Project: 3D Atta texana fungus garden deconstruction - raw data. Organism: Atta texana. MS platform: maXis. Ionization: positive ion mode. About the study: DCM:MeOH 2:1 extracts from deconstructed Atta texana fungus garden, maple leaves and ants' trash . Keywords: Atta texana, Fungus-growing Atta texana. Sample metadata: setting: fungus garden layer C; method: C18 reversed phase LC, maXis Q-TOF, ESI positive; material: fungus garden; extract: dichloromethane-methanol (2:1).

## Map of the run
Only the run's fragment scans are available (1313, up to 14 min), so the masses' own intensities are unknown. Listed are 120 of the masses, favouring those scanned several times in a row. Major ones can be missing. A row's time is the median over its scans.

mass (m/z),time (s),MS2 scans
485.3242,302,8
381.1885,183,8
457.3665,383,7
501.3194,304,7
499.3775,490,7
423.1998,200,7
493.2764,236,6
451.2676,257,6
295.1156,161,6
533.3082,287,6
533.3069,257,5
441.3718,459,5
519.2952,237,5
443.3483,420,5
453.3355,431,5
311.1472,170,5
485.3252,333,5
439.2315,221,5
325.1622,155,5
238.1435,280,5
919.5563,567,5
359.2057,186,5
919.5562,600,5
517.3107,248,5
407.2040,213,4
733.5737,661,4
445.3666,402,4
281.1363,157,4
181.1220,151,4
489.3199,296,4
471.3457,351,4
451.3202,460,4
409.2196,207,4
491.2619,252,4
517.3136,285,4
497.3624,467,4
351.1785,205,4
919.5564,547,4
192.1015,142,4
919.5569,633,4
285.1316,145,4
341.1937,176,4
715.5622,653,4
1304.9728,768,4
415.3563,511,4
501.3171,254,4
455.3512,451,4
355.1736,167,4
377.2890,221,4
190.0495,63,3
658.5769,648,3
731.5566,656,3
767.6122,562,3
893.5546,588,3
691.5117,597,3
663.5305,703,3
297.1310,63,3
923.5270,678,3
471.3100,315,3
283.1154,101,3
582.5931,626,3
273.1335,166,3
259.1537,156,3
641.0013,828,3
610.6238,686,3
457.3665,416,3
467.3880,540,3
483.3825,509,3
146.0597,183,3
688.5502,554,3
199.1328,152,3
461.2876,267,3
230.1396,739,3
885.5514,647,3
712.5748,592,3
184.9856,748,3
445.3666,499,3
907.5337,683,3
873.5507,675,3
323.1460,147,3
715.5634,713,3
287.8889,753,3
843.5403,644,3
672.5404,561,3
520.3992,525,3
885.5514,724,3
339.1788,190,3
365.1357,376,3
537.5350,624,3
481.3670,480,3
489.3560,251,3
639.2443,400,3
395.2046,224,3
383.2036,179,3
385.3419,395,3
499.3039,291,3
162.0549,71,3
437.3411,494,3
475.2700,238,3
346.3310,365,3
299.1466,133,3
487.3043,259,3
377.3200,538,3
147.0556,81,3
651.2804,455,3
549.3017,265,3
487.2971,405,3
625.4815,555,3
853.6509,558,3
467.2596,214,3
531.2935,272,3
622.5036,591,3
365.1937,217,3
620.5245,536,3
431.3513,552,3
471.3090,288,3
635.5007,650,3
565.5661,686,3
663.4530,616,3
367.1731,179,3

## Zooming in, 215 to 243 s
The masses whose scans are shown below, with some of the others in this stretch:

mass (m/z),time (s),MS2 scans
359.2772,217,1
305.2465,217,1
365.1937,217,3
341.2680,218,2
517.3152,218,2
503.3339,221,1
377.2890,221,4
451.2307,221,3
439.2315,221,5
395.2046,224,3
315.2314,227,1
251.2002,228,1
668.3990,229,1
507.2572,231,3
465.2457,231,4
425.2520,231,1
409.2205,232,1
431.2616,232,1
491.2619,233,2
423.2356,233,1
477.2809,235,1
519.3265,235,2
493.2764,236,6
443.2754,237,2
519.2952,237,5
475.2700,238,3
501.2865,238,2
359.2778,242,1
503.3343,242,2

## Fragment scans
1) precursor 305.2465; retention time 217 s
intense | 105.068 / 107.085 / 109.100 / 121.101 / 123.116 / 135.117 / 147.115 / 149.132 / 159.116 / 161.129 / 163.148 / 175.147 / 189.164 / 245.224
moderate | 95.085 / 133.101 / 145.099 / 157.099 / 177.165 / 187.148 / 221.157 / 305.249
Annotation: Composition C20H33O2+; not identified further. Confidence 1.00.
Annotated peaks: 95.085: C7H11+; 107.085: C8H11+ loss of C12H22O2; 109.100: C8H13+ loss of C12H20O2; 123.116: C9H15+ loss of C11H18O2; 135.117: C10H15+ loss of C10H18O2; 149.132: C11H17+ loss of C9H16O2; 159.116: C12H15+ loss of C8H18O2; 163.148: C12H19+ loss of C8H14O2; 175.147: C13H19+ loss of C7H14O2; 177.165: C13H21+ loss of C7H12O2; 187.148: C14H19+ loss of C6H14O2; 189.164: C14H21+ loss of C6H12O2; 305.249: precursor

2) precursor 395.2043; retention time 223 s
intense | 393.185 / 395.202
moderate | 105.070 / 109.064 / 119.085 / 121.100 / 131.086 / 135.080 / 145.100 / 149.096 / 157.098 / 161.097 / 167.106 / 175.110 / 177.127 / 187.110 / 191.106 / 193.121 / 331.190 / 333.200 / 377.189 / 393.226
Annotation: By mass alone: 131.086 C10H11+, 119.085 C9H11+, 105.070 C8H9+.

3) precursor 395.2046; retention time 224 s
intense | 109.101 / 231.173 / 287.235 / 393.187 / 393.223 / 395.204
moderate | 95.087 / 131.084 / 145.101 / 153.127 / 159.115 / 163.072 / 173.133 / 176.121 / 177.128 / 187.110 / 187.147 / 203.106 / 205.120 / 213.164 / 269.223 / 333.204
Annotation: Ion formula probably C21H31O7+. This scan alone may not settle the call.

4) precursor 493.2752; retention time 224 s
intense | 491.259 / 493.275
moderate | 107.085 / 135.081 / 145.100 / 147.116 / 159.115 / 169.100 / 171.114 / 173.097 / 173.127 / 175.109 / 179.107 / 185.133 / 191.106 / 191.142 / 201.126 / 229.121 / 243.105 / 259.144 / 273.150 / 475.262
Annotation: Ion formula probably C25H42NaO8+. This scan alone may not settle the call. Confidence 0.69.
Annotated peaks: 107.085: C8H11+; 135.081: C9H11O+; 175.109: C10H16NaO+; 179.107: C11H15O2+; 185.133: C14H17+; 191.106: C12H15O2+; 191.142: C13H19O+; 201.126: C14H17O+; 229.121: C13H18NaO2+; 493.275: precursor

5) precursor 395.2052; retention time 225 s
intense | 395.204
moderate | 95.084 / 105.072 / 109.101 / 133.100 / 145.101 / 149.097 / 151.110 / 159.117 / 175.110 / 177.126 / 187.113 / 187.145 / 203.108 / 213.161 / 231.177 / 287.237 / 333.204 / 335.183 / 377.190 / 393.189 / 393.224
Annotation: Ion formula probably C21H31O7+.

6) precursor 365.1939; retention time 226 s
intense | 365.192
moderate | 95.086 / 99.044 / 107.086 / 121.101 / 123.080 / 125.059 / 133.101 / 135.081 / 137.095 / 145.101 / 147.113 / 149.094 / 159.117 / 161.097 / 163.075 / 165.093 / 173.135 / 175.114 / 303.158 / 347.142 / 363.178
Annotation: By mass alone: 159.117 C12H15+, 135.081 C9H11O+, 123.080 C8H11O+, 107.086 C8H11+, 99.044 C5H7O2+, 95.086 C7H11+.

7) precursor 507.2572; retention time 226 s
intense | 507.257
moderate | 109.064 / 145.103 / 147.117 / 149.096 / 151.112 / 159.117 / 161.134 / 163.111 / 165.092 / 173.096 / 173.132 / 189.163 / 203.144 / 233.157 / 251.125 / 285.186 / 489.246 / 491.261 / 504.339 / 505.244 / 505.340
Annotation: Ion formula probably C27H39O9+.

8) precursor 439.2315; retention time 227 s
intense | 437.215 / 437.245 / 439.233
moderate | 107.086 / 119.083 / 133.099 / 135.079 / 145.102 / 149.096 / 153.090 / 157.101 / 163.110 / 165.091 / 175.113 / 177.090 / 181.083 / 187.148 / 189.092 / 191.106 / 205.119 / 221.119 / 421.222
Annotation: Ion formula probably C23H35O8+.

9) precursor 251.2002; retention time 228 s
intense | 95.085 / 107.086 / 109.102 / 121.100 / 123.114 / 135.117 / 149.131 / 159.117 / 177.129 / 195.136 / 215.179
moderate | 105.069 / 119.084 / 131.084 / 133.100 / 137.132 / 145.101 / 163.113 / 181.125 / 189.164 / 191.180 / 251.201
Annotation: Likely formula C16H26O2 ([M+H]+, ion C16H27O2+). Confidence 0.92.
Annotated peaks: 95.085: C7H11+ loss of C9H16O2; 105.069: C8H9+ loss of C8H18O2; 107.086: C8H11+ loss of C8H16O2; 109.102: C8H13+ loss of C8H14O2; 135.117: C10H15+ loss of C6H12O2; 137.132: C10H17+ loss of C6H10O2; 189.164: C14H21+ loss of C2H6O2; 191.180: C14H23+ loss of C2H4O2; 215.179: C16H23+ loss of 2 H2O; 251.201: precursor
Structure candidates for C16H26O2 [M+H]+, most likely first: Sclareolide, CC1(C)CCCC2(C)C1CCC1(C)OC(=O)CC12 (0.11); not listed (0.89)

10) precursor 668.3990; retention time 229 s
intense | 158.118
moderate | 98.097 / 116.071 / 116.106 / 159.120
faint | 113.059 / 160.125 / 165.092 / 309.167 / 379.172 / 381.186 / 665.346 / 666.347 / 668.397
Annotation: Likely formula C35H57NO11 ([M+H]+, ion C35H58NO11+). Confidence 0.94. Class: Organooxygen compounds.
Annotated peaks: 98.097: C6H12N+; 113.059: C6H9O2+; 116.071: C5H10NO2+; 116.106: C6H14NO+; 158.118: C8H16NO2+; 668.397: precursor
Structure candidates for C35H57NO11 [M+H]+, most likely first: mycinamicin VI, CCC1OC(=O)C=CC(C)C(OC2OC(C)CC(N(C)C)C2O)C(C)CC(C)C(=O)C=CC=CC1COC1OC(C)C(O)C(O)C1O (0.22); CCC1OC(=O)C=CC(C)C(OC2OC(C)CC(N(C)C)C2O)C(C)CC(C)C(=O)C=CC=CC1OC1OC(C)C(O)C(OC)C1O (0.12); not listed (0.66)

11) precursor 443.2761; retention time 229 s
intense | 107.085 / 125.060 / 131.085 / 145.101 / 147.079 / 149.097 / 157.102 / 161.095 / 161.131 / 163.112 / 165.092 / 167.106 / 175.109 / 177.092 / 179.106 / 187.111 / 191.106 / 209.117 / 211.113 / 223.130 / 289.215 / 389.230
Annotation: Ion formula probably C27H39O5+. This scan alone may not settle the call.

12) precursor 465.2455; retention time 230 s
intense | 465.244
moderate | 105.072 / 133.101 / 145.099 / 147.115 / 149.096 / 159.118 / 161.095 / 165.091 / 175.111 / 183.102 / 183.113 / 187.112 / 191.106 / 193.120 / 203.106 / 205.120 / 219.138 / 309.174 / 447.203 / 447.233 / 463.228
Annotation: Ion formula probably C23H38NaO8+. Confidence 0.62.
Annotated peaks: 149.096: C10H13O+; 159.118: C12H15+; 165.091: C10H13O2+; 175.111: C12H15O+; 183.102: C10H15O3+; 187.112: C13H15O+; 191.106: C12H15O2+; 193.120: C10H18NaO2+; 203.106: C13H15O2+; 205.120: C11H18NaO2+; 219.138: C14H19O2+; 447.233: C23H36NaO7+ loss of H2O; 465.244: precursor

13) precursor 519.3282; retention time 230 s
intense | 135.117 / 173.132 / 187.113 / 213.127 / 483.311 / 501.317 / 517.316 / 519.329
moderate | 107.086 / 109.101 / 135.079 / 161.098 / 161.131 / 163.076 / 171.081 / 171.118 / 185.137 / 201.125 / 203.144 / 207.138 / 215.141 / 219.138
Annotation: Ion formula probably C28H48NaO7+. Confidence 0.62.
Annotated peaks: 107.086: C8H11+; 109.101: C8H13+; 135.079: C7H12NaO+; 135.117: C10H15+; 161.131: C12H17+; 163.076: C10H11O2+; 201.125: C12H18NaO+; 207.138: C13H19O2+; 213.127: C15H17O+; 215.141: C13H20NaO+; 219.138: C14H19O2+; 501.317: C28H46NaO6+ loss of H2O; 519.329: precursor

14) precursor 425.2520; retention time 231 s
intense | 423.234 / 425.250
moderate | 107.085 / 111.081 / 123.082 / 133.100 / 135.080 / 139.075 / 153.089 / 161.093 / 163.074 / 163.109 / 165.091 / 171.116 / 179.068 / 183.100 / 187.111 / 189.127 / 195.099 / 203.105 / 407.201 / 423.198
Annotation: By mass alone: 171.116 C13H15+, 111.081 C7H11O+, 107.085 C8H11+.

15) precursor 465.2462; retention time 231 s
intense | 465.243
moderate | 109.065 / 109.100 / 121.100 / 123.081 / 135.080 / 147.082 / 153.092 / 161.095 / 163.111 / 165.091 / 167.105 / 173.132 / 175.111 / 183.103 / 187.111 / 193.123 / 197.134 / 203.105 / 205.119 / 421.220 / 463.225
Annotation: Ion formula probably C23H38NaO8+. This scan alone may not settle the call. Confidence 0.82.
Annotated peaks: 109.065: C7H9O+; 109.100: C8H13+; 123.081: C8H11O+; 135.080: C9H11O+; 153.092: C9H13O2+; 161.095: C11H13O+; 163.111: C11H15O+; 165.091: C10H13O2+; 167.105: C8H16NaO2+; 175.111: C12H15O+; 187.111: C13H15O+; 193.123: C12H17O2+; 203.105: C11H16NaO2+; 205.119: C11H18NaO2+; 465.243: precursor

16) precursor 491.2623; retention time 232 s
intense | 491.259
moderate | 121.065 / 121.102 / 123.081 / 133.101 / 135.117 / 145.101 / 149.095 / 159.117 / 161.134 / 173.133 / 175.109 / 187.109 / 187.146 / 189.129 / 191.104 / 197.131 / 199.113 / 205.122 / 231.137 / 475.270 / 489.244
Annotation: Ion formula probably C25H40NaO8+. This scan alone may not settle the call. Confidence 0.82.
Annotated peaks: 121.065: C8H9O+; 135.117: C10H15+; 159.117: C12H15+; 175.109: C10H16NaO+; 187.109: C11H16NaO+; 191.104: C10H16NaO2+; 205.122: C13H17O2+; 231.137: C15H19O2+; 491.259: precursor

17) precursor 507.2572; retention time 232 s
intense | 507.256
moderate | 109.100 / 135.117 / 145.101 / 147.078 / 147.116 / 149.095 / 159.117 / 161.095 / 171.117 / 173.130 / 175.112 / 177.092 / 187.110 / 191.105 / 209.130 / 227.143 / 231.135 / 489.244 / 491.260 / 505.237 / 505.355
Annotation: Ion formula probably C27H39O9+.

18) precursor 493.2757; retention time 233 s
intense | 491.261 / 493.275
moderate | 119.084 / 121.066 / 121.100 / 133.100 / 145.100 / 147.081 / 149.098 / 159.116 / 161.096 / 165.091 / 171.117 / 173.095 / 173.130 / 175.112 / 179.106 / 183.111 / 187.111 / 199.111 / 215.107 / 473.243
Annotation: Ion formula probably C25H42NaO8+. Confidence 0.59.
Annotated peaks: 159.116: C12H15+; 161.096: C11H13O+; 165.091: C10H13O2+; 171.117: C13H15+; 175.112: C12H15O+; 179.106: C11H15O2+; 187.111: C13H15O+; 199.111: C14H15O+; 215.107: C14H15O2+; 493.275: precursor

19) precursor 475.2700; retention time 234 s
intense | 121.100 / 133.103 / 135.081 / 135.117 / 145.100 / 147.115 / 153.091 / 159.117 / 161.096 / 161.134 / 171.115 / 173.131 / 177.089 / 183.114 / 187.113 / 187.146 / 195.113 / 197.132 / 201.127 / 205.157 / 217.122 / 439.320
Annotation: Ion formula probably C27H39O7+. This scan alone may not settle the call.

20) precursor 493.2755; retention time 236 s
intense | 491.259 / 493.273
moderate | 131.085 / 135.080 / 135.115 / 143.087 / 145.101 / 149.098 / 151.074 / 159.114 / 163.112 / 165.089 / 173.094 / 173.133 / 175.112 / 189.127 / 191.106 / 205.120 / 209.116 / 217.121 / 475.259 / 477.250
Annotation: By mass alone: 163.112 C11H15O+, 131.085 C10H11+. Candidate ion formulas, none certain: C25H42NaO8+ 0.19.

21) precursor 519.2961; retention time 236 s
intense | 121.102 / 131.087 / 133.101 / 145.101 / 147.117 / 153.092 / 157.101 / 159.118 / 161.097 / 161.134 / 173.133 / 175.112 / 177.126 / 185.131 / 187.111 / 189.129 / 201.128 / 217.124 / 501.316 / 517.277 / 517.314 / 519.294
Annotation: Ion formula probably C29H43O8+.

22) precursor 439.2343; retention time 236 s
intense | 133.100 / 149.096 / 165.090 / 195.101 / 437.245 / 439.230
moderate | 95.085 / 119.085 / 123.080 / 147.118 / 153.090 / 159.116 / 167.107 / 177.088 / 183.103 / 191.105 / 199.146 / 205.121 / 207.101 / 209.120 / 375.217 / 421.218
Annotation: Losses from the precursor: CH2O2 + H2O to 375.217. By mass alone: 167.107 C10H15O2+, 149.096 C10H13O+, 119.085 C9H11+, 95.085 C7H11+.

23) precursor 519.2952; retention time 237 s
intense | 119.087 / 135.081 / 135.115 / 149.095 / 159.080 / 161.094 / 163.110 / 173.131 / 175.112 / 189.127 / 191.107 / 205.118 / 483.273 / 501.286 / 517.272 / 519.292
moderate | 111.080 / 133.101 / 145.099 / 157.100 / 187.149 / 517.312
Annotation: Composition C29H43O8+; not identified further.

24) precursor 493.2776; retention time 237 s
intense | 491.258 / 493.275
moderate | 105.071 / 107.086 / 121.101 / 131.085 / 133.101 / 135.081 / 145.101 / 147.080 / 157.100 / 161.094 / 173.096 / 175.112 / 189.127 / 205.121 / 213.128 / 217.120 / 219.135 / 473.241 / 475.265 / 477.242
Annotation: By mass alone: 135.081 C9H11O+, 131.085 C10H11+, 107.086 C8H11+.

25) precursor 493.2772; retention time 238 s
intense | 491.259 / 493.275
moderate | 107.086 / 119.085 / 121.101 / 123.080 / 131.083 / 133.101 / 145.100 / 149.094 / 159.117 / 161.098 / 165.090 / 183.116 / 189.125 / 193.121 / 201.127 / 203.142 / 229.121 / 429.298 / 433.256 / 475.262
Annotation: Ion formula probably C25H42NaO8+. This scan alone may not settle the call. Confidence 0.86.
Annotated peaks: 107.086: C8H11+; 119.085: C9H11+; 123.080: C8H11O+; 149.094: C8H14NaO+; 159.117: C12H15+; 183.116: C14H15+; 189.125: C11H18NaO+; 201.127: C14H17O+; 203.142: C14H19O+; 229.121: C15H17O2+; 433.256: C23H38NaO6+ loss of C2H4O2; 493.275: precursor

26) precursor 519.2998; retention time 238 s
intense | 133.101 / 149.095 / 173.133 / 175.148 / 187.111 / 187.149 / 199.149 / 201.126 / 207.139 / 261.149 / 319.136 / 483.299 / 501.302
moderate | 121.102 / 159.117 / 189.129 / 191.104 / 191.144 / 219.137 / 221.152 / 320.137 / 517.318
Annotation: By mass alone: 159.117 C12H15+.

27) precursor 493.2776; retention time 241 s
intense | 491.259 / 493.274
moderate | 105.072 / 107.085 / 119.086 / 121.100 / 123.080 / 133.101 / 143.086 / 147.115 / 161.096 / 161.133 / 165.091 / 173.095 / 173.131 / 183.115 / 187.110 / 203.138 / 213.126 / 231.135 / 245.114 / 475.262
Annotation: Ion formula probably C25H42NaO8+. This scan alone may not settle the call. Confidence 0.86.
Annotated peaks: 107.085: C8H11+; 119.086: C9H11+; 123.080: C8H11O+; 143.086: C11H11+; 161.096: C11H13O+; 161.133: C12H17+; 165.091: C10H13O2+; 173.095: C12H13O+; 213.126: C13H18NaO+; 231.135: C13H20NaO2+; 245.114: C13H18NaO3+; 493.274: precursor

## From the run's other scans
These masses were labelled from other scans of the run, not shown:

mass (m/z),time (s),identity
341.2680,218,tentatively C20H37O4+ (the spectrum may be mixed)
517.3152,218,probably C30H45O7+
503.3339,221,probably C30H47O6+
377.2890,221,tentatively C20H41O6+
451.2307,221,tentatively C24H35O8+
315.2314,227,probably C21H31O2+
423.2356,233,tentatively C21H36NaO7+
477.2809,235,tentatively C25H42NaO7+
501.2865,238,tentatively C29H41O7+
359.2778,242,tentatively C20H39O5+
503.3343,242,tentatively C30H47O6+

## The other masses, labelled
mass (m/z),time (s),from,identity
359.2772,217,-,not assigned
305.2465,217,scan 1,C20H33O2+
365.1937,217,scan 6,not assigned
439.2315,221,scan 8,tentatively C23H35O8+
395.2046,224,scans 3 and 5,tentatively C21H31O7+
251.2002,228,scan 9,probably C16H26O2 [M+H]+
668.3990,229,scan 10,probably C35H57NO11 [M+H]+
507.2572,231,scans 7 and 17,tentatively C27H39O9+
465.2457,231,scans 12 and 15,tentatively C23H38NaO8+
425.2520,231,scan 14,not assigned
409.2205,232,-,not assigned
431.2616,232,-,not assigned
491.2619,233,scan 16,tentatively C25H40NaO8+
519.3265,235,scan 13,tentatively C28H48NaO7+
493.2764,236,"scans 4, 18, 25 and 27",tentatively C25H42NaO8+
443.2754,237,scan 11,tentatively C27H39O5+
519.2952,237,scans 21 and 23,tentatively C29H43O8+
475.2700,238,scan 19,tentatively C27H39O7+